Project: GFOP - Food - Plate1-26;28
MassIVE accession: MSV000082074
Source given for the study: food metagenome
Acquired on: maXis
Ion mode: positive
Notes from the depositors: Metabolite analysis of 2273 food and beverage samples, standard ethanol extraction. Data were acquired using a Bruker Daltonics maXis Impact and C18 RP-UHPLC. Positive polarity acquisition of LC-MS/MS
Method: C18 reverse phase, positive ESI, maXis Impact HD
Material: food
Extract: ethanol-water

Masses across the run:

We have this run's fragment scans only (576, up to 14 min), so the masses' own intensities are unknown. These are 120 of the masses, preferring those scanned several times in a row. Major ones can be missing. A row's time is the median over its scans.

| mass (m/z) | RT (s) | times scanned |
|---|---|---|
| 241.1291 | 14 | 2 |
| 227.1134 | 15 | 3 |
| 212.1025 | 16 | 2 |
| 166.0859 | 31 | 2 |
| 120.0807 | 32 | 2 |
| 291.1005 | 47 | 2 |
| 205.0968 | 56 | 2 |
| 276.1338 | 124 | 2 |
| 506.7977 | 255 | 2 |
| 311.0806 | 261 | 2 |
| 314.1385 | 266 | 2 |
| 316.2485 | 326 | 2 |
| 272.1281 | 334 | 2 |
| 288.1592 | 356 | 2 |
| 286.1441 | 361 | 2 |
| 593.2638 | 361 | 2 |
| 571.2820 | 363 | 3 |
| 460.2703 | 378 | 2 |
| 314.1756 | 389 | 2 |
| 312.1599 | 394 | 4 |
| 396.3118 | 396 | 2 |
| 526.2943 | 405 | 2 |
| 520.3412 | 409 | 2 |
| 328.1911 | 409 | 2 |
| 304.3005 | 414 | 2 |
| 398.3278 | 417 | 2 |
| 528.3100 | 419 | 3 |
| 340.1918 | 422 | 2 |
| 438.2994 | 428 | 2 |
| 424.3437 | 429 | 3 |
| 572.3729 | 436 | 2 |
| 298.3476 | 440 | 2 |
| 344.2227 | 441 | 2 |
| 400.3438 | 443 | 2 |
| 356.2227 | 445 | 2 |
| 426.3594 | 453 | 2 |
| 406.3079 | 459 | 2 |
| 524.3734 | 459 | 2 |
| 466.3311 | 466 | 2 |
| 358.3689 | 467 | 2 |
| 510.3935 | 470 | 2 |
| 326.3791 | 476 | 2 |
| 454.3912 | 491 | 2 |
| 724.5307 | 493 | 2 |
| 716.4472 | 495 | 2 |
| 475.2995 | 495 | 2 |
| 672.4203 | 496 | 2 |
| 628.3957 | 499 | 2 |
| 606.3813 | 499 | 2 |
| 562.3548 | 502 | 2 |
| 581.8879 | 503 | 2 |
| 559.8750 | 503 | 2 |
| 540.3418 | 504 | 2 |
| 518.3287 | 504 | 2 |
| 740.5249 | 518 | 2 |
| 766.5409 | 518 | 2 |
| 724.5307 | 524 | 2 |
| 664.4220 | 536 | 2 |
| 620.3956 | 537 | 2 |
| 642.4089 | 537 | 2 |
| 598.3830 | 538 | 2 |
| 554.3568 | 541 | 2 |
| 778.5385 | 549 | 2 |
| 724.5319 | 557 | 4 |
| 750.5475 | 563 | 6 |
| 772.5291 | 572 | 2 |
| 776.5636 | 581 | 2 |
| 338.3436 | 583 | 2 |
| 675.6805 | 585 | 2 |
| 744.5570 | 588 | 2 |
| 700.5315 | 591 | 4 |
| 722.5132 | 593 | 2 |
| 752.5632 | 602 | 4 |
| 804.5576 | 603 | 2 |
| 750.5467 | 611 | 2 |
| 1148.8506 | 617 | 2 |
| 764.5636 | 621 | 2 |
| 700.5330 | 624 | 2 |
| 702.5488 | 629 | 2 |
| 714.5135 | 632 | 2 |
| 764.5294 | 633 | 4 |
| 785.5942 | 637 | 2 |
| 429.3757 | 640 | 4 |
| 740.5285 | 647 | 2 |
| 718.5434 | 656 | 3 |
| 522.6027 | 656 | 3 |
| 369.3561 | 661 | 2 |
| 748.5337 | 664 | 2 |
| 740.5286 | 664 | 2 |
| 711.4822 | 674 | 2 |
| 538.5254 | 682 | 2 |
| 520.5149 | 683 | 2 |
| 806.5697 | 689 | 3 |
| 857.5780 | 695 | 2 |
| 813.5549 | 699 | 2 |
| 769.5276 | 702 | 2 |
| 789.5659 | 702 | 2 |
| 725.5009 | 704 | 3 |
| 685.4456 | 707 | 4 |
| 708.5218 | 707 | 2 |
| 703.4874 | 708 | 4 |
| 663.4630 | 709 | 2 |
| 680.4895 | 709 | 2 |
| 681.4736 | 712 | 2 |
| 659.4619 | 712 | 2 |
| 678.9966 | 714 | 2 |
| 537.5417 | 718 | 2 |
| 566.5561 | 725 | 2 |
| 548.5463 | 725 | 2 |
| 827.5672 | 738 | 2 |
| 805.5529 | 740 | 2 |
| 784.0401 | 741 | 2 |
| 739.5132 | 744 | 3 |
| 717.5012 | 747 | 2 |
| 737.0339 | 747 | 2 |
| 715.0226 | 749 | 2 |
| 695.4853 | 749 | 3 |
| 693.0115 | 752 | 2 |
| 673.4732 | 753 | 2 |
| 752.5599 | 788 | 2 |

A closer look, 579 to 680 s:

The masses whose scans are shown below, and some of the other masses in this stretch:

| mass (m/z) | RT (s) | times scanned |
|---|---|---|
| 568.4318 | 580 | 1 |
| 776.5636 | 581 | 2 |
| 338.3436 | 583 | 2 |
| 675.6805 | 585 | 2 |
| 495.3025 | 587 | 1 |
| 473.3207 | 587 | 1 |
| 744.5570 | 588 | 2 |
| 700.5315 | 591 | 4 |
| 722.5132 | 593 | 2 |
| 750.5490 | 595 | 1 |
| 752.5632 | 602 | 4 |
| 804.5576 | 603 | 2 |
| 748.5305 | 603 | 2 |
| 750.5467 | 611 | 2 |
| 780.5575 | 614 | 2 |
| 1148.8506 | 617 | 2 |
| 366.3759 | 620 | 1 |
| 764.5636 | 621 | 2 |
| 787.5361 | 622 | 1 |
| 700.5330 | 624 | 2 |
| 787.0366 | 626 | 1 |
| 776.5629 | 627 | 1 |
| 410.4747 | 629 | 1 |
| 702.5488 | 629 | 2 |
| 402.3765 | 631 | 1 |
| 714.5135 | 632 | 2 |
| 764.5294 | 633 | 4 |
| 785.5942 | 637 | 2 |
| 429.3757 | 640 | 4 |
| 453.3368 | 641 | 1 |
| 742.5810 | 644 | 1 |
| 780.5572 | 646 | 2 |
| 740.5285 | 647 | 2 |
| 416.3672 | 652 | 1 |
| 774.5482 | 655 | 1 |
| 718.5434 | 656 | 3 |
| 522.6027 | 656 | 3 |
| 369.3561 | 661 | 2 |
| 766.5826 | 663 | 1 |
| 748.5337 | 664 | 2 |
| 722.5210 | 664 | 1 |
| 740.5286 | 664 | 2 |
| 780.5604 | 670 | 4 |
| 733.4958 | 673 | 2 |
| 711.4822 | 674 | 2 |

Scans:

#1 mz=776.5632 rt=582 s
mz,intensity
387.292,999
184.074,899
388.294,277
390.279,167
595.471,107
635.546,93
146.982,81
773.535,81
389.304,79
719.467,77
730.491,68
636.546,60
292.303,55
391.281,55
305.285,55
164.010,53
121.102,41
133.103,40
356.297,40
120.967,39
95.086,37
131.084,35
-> Ion formula C45H79NO7P+; adduct and structure open.
Annotated peaks:
- m/z 121.102 C9H13+
- m/z 133.103 C10H13+
- m/z 164.010 C4H7NO4P+
- m/z 305.285 C21H37O+
- m/z 389.304 C25H41O3+
- m/z 635.546 C43H71O3+ (loss of C2H8NO4P)
- m/z 636.546 C39H75NO3P+ (loss of C6H4O4)

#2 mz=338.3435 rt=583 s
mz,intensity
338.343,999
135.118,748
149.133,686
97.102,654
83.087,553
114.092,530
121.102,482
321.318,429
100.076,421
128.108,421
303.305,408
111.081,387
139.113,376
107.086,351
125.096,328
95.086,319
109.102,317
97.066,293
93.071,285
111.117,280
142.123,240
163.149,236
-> Lipid FA 22:1 amide (C22H43NO, [M+H]+), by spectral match. Double-bond position and branching are not determined.
Annotated peaks:
- m/z 83.087 C6H11+
- m/z 93.071 C7H9+
- m/z 95.086 C7H11+
- m/z 97.066 C6H9O+
- m/z 97.102 C7H13+
- m/z 100.076 C5H10NO+
- m/z 107.086 C8H11+
- m/z 109.102 C8H13+
- m/z 111.081 C7H11O+
- m/z 111.117 C8H15+
- m/z 114.092 C6H12NO+
- m/z 121.102 C9H13+
- m/z 125.096 C8H13O+
- m/z 128.108 C7H14NO+
- m/z 135.118 C10H15+
- m/z 139.113 C9H15O+ (loss of C13H29N)
- m/z 142.123 C8H16NO+ (loss of C14H28)
- m/z 149.133 C11H17+
- m/z 163.149 C12H19+
- m/z 303.305 C22H39+ (loss of H2O + NH3)
- m/z 321.318 C22H41O+ (loss of NH3)
- m/z 338.343 C22H44NO+ (precursor)

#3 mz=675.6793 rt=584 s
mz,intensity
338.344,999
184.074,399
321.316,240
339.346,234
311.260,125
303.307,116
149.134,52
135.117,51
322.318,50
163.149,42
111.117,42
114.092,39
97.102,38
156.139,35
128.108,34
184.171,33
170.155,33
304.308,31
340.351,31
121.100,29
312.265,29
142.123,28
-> Appears at about the same time as scan 2, and the two masses fit one molecule, C22H43NO, as [M+H]+ there and [2M+H]+ here. From this scan alone: Possibly a dimer of the ion at 338.344. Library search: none. Candidate ion formulas, none certain: C44H87N2O2+, score 0.70. Assuming C44H87N2O2+: fragment formulas: 338.344 C22H44NO+, 321.316 C22H41O+, 303.307 C22H39+, 163.149 C12H19+, 149.134 C11H17+, 135.117 C10H15+, 111.117 C8H15+.

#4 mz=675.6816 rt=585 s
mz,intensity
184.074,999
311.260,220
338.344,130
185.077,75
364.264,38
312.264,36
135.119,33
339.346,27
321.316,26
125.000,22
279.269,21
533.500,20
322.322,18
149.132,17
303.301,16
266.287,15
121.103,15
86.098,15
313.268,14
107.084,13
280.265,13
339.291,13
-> Elutes with scan 2, and together they fit one molecule, C22H43NO, as [M+H]+ there and [2M+H]+ here. Without that clue: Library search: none. Candidate ion formulas, none certain: C44H87N2O2+, score 0.12.

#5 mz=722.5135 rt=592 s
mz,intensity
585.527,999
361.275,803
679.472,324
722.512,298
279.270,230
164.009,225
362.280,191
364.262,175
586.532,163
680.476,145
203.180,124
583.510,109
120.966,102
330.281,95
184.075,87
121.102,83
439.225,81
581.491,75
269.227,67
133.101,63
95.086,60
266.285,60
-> Best ion formula, uncertain: C39H74NNaO7P+.
Annotated peaks:
- m/z 95.086 C7H11+
- m/z 121.102 C9H13+
- m/z 133.101 C10H13+
- m/z 203.180 C15H23+
- m/z 266.285 C18H36N+
- m/z 269.227 C20H29+
- m/z 279.270 C19H35O+
- m/z 330.281 C22H36NO+
- m/z 361.275 C23H37O3+
- m/z 439.225 C21H37NaO6P+
- m/z 583.510 C37H68NaO3+ (loss of C2H6NO4P)
- m/z 585.527 C37H70NaO3+ (loss of C2H4NO4P)
- m/z 679.472 C37H69NaO7P+ (loss of C2H5N)
- m/z 722.512 C39H74NNaO7P+ (precursor)

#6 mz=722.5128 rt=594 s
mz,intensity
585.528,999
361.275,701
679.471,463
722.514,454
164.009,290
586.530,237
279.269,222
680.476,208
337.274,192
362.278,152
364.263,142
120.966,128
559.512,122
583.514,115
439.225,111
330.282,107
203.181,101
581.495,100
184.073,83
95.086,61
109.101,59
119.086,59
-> Best ion formula, uncertain: C39H74NNaO7P+.
Annotated peaks:
- m/z 95.086 C7H11+
- m/z 109.101 C8H13+
- m/z 119.086 C9H11+
- m/z 164.009 C2H8NNaO4P+
- m/z 203.181 C15H23+
- m/z 330.282 C22H36NO+
- m/z 361.275 C23H37O3+
- m/z 439.225 C21H37NaO6P+
- m/z 679.471 C37H69NaO7P+ (loss of C2H5N)
- m/z 722.514 C39H74NNaO7P+ (precursor)

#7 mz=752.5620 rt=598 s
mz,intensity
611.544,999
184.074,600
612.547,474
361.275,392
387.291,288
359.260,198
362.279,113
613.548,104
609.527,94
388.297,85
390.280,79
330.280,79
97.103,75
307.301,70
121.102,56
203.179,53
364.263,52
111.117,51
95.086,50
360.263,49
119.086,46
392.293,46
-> Ion formula C43H79NO7P+; adduct and structure open.
Annotated peaks:
- m/z 95.086 C7H11+
- m/z 97.103 C7H13+
- m/z 111.117 C8H15+
- m/z 119.086 C9H11+
- m/z 121.102 C9H13+
- m/z 203.179 C15H23+
- m/z 307.301 C21H39O+
- m/z 330.280 C22H36NO+
- m/z 359.260 C23H35O3+
- m/z 361.275 C23H37O3+
- m/z 387.291 C25H39O3+
- m/z 611.544 C41H71O3+ (loss of C2H8NO4P)

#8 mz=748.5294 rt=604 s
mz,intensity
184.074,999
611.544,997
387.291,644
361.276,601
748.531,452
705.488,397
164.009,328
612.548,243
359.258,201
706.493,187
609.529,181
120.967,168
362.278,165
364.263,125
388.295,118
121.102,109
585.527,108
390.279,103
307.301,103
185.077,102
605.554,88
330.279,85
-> Best ion formula, uncertain: C41H76NNaO7P+. Likely class: Glycerophospholipids.
Annotated peaks:
- m/z 120.967 C2H2O4P+
- m/z 121.102 C9H13+
- m/z 307.301 C21H39O+
- m/z 361.276 C23H37O3+
- m/z 705.488 C39H71NaO7P+ (loss of C2H5N)
- m/z 748.531 C41H76NNaO7P+ (precursor)

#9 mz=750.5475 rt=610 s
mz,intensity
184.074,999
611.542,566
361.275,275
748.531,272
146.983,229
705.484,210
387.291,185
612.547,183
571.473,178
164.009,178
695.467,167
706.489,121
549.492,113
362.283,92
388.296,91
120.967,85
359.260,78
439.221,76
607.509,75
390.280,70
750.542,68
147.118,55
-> Best ion formula, uncertain: C43H77NO7P+.
Annotated peaks:
- m/z 146.983 C4H4O4P+
- m/z 147.118 C11H15+
- m/z 164.009 C4H7NO4P+
- m/z 359.260 C23H35O3+
- m/z 361.275 C23H37O3+
- m/z 387.291 C25H39O3+
- m/z 439.221 C23H36O6P+
- m/z 549.492 C35H65O4+
- m/z 571.473 C37H63O4+ (loss of C6H14NO3P)
- m/z 611.542 C41H71O3+ (loss of C2H6NO4P)
- m/z 705.484 C41H70O7P+ (loss of C2H7N)
- m/z 750.542 C43H77NO7P+ (precursor)

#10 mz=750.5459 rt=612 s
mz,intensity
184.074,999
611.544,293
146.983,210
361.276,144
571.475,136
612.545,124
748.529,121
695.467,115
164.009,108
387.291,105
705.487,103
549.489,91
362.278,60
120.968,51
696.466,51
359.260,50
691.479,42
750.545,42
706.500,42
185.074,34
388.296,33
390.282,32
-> Likely formula C43H76NO7P ([M+H]+, ion C43H77NO7P+).
Annotated peaks:
- m/z 120.968 C2H2O4P+
- m/z 146.983 C4H4O4P+
- m/z 164.009 C4H7NO4P+
- m/z 359.260 C23H35O3+
- m/z 361.276 C23H37O3+
- m/z 387.291 C25H39O3+
- m/z 549.489 C35H65O4+
- m/z 571.475 C37H63O4+ (loss of C6H14NO3P)
- m/z 611.544 C41H71O3+ (loss of C2H6NO4P)
- m/z 705.487 C41H70O7P+ (loss of C2H7N)
- m/z 750.545 C43H77NO7P+ (precursor)

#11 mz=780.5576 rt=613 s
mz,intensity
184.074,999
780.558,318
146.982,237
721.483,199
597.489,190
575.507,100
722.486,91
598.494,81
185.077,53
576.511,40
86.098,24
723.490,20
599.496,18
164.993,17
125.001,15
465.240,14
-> Best ion formula, uncertain: C42H80NNaO8P+.
Annotated peaks:
- m/z 146.982 C2H5NaO4P+
- m/z 575.507 C37H67O4+
- m/z 721.483 C39H71NaO8P+ (loss of C3H9N)
- m/z 780.558 C42H80NNaO8P+ (precursor)

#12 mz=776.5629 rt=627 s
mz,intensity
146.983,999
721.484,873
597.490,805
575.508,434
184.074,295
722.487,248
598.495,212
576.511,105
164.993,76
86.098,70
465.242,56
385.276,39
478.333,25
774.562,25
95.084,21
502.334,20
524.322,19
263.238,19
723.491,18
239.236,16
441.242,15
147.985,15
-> Best ion formula, uncertain: C45H79NO7P+.
Annotated peaks:
- m/z 146.983 C4H4O4P+
- m/z 164.993 C4H6O5P+
- m/z 465.242 C25H38O6P+
- m/z 575.508 C37H67O4+

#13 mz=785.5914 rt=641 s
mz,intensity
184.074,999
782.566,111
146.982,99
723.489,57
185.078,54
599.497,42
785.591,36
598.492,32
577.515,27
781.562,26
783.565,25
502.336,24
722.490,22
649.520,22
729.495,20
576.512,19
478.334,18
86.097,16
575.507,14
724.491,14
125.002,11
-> A weak lead: PC 36:3, C44H82NO8P, [M+H]+. The selected precursor is its M+1 isotope peak.

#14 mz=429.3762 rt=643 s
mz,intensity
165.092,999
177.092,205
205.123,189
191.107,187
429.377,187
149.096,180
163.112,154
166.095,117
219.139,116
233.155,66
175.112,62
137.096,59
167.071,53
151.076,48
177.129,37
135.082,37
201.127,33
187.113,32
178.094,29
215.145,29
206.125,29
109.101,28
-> Ion formula C29H49O2+; adduct and structure open. This scan alone may not settle the call.
Annotated peaks:
- m/z 137.096 C9H13O+
- m/z 149.096 C10H13O+
- m/z 151.076 C9H11O2+
- m/z 163.112 C11H15O+
- m/z 165.092 C10H13O2+
- m/z 175.112 C12H15O+
- m/z 177.092 C11H13O2+
- m/z 191.107 C12H15O2+
- m/z 205.123 C13H17O2+
- m/z 219.139 C14H19O2+
- m/z 233.155 C15H21O2+ (loss of C14H28)
- m/z 429.377 C29H49O2+ (precursor)

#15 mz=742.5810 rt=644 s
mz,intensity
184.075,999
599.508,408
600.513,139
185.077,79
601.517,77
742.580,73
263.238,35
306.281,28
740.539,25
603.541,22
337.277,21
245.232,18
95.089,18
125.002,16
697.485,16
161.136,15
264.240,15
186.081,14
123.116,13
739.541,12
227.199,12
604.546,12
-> Likely formula C42H80NO7P ([M+H]+, ion C42H81NO7P+).
Annotated peaks:
- m/z 599.508 C39H67O4+
- m/z 601.517 C39H69O4+
- m/z 742.580 C42H81NO7P+ (precursor)

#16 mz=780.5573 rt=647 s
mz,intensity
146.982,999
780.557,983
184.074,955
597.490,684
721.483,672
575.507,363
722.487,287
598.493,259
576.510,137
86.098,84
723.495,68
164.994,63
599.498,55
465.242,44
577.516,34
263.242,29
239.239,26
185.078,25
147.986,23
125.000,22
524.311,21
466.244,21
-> Best ion formula, uncertain: C44H79NO8P+.
Annotated peaks:
- m/z 164.994 C4H6O5P+
- m/z 465.242 C25H38O6P+
- m/z 575.507 C37H67O4+
- m/z 721.483 C41H70O8P+ (loss of C3H9N)
- m/z 723.495 C41H72O8P+ (loss of C3H7N)
- m/z 780.557 C44H79NO8P+ (precursor)

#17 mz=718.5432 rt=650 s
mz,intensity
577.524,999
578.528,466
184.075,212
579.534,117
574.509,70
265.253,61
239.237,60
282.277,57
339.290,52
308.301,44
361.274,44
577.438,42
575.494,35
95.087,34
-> Ion formula C39H77NO8P+; adduct and structure open.
Annotated peaks:
- m/z 239.237 C16H31O+
- m/z 265.253 C18H33O+
- m/z 282.277 C18H36NO+
- m/z 339.290 C21H39O3+
- m/z 361.274 C23H37O3+
- m/z 577.524 C37H69O4+ (loss of C2H8NO4P)

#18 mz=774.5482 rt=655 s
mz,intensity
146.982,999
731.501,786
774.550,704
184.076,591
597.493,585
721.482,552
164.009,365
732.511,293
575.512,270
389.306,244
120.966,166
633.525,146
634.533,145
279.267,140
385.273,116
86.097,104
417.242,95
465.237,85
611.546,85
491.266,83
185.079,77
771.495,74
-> Best ion formula, uncertain: C43H78NNaO7P+.
Annotated peaks:
- m/z 86.097 C5H12N+
- m/z 146.982 C2H5NaO4P+
- m/z 164.009 C2H8NNaO4P+
- m/z 184.076 C12H10NO+
- m/z 731.501 C41H73NaO7P+ (loss of C2H5N)
- m/z 774.550 C43H78NNaO7P+ (precursor)

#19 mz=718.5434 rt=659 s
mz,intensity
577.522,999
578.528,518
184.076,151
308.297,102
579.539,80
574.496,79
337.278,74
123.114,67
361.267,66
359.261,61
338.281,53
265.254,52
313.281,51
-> Ion formula C39H77NO8P+; adduct and structure open. This scan alone may not settle the call.
Annotated peaks:
- m/z 184.076 C12H10NO+
- m/z 265.254 C18H33O+
- m/z 308.297 C20H38NO+
- m/z 574.496 C33H69NO4P+ (loss of C6H8O4)
- m/z 577.522 C37H69O4+ (loss of C2H8NO4P)
- m/z 578.528 C33H73NO4P+ (loss of C6H4O4)
- m/z 579.539 C37H71O4+ (loss of C2H6NO4P)

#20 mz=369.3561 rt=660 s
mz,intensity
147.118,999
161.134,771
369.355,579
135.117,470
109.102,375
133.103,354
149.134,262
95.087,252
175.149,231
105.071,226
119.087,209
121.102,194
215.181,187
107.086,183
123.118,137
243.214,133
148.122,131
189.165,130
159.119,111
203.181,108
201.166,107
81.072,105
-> Ion formula C27H45+; adduct and structure open. This scan alone may not settle the call.
Possible structures (probability):
- Cholestan-3-One, CC(C)CCCC(C)C1CCC2C3CCC4CC(=O)CCC4(C)C3CCC12C as [M+H-H2O]+ (14%)
- 5-beta-cholestan-3-beta,6-beta-diol, CC(C)CCCC(C)C1CCC2C3CC(O)C4CC(O)CCC4(C)C3CCC12C as [M+H-2H2O]+ (6%)
- 5beta-cholestane-3alpha,7alpha-diol, CC(C)CCCC(C)C1CCC2C3C(O)CC4CC(O)CCC4(C)C3CCC12C as [M+H-2H2O]+ (5%)
- 5alpha-Hydroxycholesterol, CC(C)CCCC(C)C1CCC2C3CCC4(O)CC(O)CCC4(C)C3CCC12C as [M+H-2H2O]+ (5%)
- CC(C)CCCC(C)C1CCC2C3CCC4CC(O)CC(O)C4(C)C3CCC12C as [M+H-2H2O]+ (4%)
- other (66%)
Annotated peaks:
- m/z 105.071 C8H9+
- m/z 107.086 C8H11+
- m/z 109.102 C8H13+
- m/z 119.087 C9H11+
- m/z 121.102 C9H13+
- m/z 123.118 C9H15+
- m/z 135.117 C10H15+
- m/z 147.118 C11H15+
- m/z 161.134 C12H17+
- m/z 175.149 C13H19+ (loss of C14H26)
- m/z 189.165 C14H21+ (loss of C13H24)
- m/z 201.166 C15H21+ (loss of C12H24)
- m/z 203.181 C15H23+ (loss of C12H22)
- m/z 215.181 C16H23+ (loss of C11H22)
- m/z 369.355 C27H45+ (precursor)

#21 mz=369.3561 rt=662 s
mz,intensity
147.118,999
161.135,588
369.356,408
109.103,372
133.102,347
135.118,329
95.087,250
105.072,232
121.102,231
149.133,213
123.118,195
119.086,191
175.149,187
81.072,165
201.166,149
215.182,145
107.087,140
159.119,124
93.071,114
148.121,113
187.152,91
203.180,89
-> Tentatively Cholesterol, CC(C)CCCC(C)C1CCC2C3CC=C4CC(O)CCC4(C)C3CCC12C (C27H46O, [M+H-H2O]+). Likely class: Steroids and steroid derivatives.
Possible structures for C27H46O [M+H-H2O]+ (probability):
- Cholesterol, CC(C)CCCC(C)C1CCC2C3CC=C4CC(O)CCC4(C)C3CCC12C (59%)
- other (41%)
Annotated peaks:
- m/z 93.071 C7H9+
- m/z 95.087 C7H11+
- m/z 107.087 C8H11+
- m/z 109.103 C8H13+
- m/z 119.086 C9H11+
- m/z 121.102 C9H13+
- m/z 123.118 C9H15+
- m/z 133.102 C10H13+
- m/z 135.118 C10H15+
- m/z 147.118 C11H15+
- m/z 149.133 C11H17+
- m/z 175.149 C13H19+ (loss of C14H26)
- m/z 201.166 C15H21+ (loss of C12H24)
- m/z 203.180 C15H23+ (loss of C12H22)
- m/z 369.356 C27H45+ (precursor)

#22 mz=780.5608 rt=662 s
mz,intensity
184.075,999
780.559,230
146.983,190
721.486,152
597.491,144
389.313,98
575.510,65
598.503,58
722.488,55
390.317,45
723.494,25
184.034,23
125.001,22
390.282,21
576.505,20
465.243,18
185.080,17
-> Best ion formula, uncertain: C42H80NNaO8P+.
Annotated peaks:
- m/z 184.075 C12H10NO+
- m/z 780.559 C42H80NNaO8P+ (precursor)

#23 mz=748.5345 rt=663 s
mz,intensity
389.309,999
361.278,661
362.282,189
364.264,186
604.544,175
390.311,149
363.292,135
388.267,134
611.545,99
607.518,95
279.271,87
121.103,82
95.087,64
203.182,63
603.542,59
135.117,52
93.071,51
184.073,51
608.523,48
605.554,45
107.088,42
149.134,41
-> Best ion formula, uncertain: C43H75NO7P+.
Annotated peaks:
- m/z 93.071 C7H9+
- m/z 135.117 C10H15+
- m/z 184.073 C5H15NO4P+
- m/z 363.292 C23H39O3+
- m/z 604.544 C42H70NO+ (loss of CH5O6P)
- m/z 605.554 C39H73O4+ (loss of C4H2NO3P)
- m/z 607.518 C38H72O3P+ (loss of C5H3NO4)
- m/z 611.545 C41H71O3+ (loss of C2H4NO4P)

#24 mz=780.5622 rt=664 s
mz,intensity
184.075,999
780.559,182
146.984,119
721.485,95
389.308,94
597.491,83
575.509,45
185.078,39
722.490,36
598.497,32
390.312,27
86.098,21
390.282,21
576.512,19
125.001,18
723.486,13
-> Best ion formula, uncertain: C42H80NNaO8P+.
Annotated peaks:
- m/z 146.984 C4H4O4P+
- m/z 575.509 C37H67O4+
- m/z 721.485 C39H71NaO8P+ (loss of C3H9N)
- m/z 780.559 C42H80NNaO8P+ (precursor)

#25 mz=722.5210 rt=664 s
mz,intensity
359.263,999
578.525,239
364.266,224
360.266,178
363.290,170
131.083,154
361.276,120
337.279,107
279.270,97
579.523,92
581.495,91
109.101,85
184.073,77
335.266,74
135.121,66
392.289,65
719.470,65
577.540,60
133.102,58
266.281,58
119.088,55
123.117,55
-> Best ion formula, uncertain: C41H73NO7P+. This scan alone may not settle the call.
Annotated peaks:
- m/z 109.101 C8H13+
- m/z 123.117 C9H15+
- m/z 133.102 C10H13+
- m/z 184.073 C5H15NO4P+
- m/z 279.270 C19H35O+
- m/z 361.276 C23H37O3+
- m/z 363.290 C23H39O3+
- m/z 392.289 C20H43NO4P+
- m/z 578.525 C40H68NO+ (loss of CH5O6P)
- m/z 581.495 C39H65O3+ (loss of C2H8NO4P)

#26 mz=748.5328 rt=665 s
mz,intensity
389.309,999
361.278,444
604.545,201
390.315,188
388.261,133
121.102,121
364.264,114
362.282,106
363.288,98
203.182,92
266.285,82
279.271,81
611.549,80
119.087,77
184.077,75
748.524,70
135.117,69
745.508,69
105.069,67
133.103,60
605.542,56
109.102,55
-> Best ion formula, uncertain: C43H75NO7P+.
Annotated peaks:
- m/z 105.069 C8H9+
- m/z 109.102 C8H13+
- m/z 119.087 C9H11+
- m/z 121.102 C9H13+
- m/z 133.103 C10H13+
- m/z 135.117 C10H15+
- m/z 184.077 C12H10NO+
- m/z 266.285 C18H36N+
- m/z 279.271 C19H35O+
- m/z 363.288 C23H39O3+
- m/z 604.545 C42H70NO+ (loss of CH5O6P)
- m/z 748.524 C43H75NO7P+ (precursor)

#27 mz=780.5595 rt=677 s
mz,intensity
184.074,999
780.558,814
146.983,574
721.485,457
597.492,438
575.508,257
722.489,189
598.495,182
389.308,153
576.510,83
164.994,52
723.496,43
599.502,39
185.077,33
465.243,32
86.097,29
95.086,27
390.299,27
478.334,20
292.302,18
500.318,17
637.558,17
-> A weak lead: PC 36:5, C44H78NO8P, [M+H]+.
Annotated peaks:
- m/z 146.983 C4H4O4P+
- m/z 164.994 C4H6O5P+
- m/z 575.508 C37H67O4+
- m/z 597.492 C39H65O4+ (loss of C5H14NO4P)
- m/z 721.485 C41H70O8P+ (loss of C3H9N)
- m/z 723.496 C41H72O8P+ (loss of C3H7N)
- m/z 780.558 C44H79NO8P+ (precursor)

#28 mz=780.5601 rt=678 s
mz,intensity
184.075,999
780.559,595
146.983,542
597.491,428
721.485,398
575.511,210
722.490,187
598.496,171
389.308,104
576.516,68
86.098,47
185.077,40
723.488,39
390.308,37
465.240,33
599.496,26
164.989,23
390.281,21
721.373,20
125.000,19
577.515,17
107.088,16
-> A weak lead: PC 36:5, C44H78NO8P, [M+H]+.
Annotated peaks:
- m/z 86.098 C5H12N+
- m/z 146.983 C4H4O4P+
- m/z 721.485 C41H70O8P+ (loss of C3H9N)
- m/z 780.559 C44H79NO8P+ (precursor)

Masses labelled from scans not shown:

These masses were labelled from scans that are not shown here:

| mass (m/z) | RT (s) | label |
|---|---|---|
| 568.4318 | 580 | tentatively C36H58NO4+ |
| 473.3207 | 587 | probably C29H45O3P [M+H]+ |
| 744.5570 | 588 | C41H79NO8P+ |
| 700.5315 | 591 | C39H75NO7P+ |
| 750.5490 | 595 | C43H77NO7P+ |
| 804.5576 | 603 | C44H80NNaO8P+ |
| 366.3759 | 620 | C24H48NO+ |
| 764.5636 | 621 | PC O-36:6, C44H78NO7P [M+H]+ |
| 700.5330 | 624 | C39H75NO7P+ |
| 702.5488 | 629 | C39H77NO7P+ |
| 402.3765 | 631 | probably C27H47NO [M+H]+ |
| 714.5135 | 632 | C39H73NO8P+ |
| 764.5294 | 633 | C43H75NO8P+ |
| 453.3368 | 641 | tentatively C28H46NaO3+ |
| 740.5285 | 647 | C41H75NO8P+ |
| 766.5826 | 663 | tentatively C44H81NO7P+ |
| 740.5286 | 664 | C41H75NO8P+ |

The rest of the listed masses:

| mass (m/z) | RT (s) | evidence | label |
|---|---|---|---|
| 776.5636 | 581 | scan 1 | C45H79NO7P+ |
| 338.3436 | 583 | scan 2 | putatively FA 22:1 amide, C22H43NO [M+H]+, usually a lab contaminant |
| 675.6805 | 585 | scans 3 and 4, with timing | probably [2M+H]+ of the molecule that gives 338.3436 (putatively FA 22:1 amide), usually a lab contaminant |
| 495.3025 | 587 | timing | probably [M+Na]+ of the molecule that gives 473.3207 (C29H45O3P) |
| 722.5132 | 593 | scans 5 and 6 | tentatively C39H74NNaO7P+ |
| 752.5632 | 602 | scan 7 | C43H79NO7P+ |
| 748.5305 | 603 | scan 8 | tentatively C41H76NNaO7P+ |
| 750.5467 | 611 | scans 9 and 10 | probably C43H76NO7P [M+H]+ |
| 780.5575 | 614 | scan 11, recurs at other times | tentatively C42H80NNaO8P+ (perhaps background, or a peak's tail) |
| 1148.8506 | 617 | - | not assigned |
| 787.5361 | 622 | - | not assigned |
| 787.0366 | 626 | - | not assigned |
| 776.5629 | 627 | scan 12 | tentatively C45H79NO7P+ |
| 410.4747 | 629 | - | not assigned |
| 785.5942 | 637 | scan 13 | perhaps an isotope peak of C44H83NO8P+ |
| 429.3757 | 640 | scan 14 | probably C29H49O2+ |
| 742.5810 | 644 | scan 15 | probably C42H80NO7P [M+H]+ |
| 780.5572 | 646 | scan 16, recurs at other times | tentatively C44H79NO8P+ (perhaps background, or a peak's tail) |
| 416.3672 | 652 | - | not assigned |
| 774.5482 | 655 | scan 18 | tentatively C43H78NNaO7P+ |
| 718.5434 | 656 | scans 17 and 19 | C39H77NO8P+ |
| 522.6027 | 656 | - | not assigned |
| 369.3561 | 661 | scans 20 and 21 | tentatively Cholesterol, C27H46O [M+H-H2O]+ |
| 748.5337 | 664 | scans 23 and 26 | tentatively C43H75NO7P+ |
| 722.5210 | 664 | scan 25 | tentatively C41H73NO7P+ |
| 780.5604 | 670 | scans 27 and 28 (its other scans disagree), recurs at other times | tentatively PC 36:5, C44H78NO8P [M+H]+ (perhaps background, or a peak's tail) |
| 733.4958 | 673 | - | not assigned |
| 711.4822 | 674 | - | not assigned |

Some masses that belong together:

- At 583 s, 2 masses probably come from one molecule, putatively FA 22:1 amide (C22H43NO), usually a lab contaminant: 338.3436 [M+H]+ and 675.6805 [2M+H]+.
- At 587 s, 2 masses probably come from one molecule, C29H45O3P: 473.3207 [M+H]+ and 495.3025 [M+Na]+.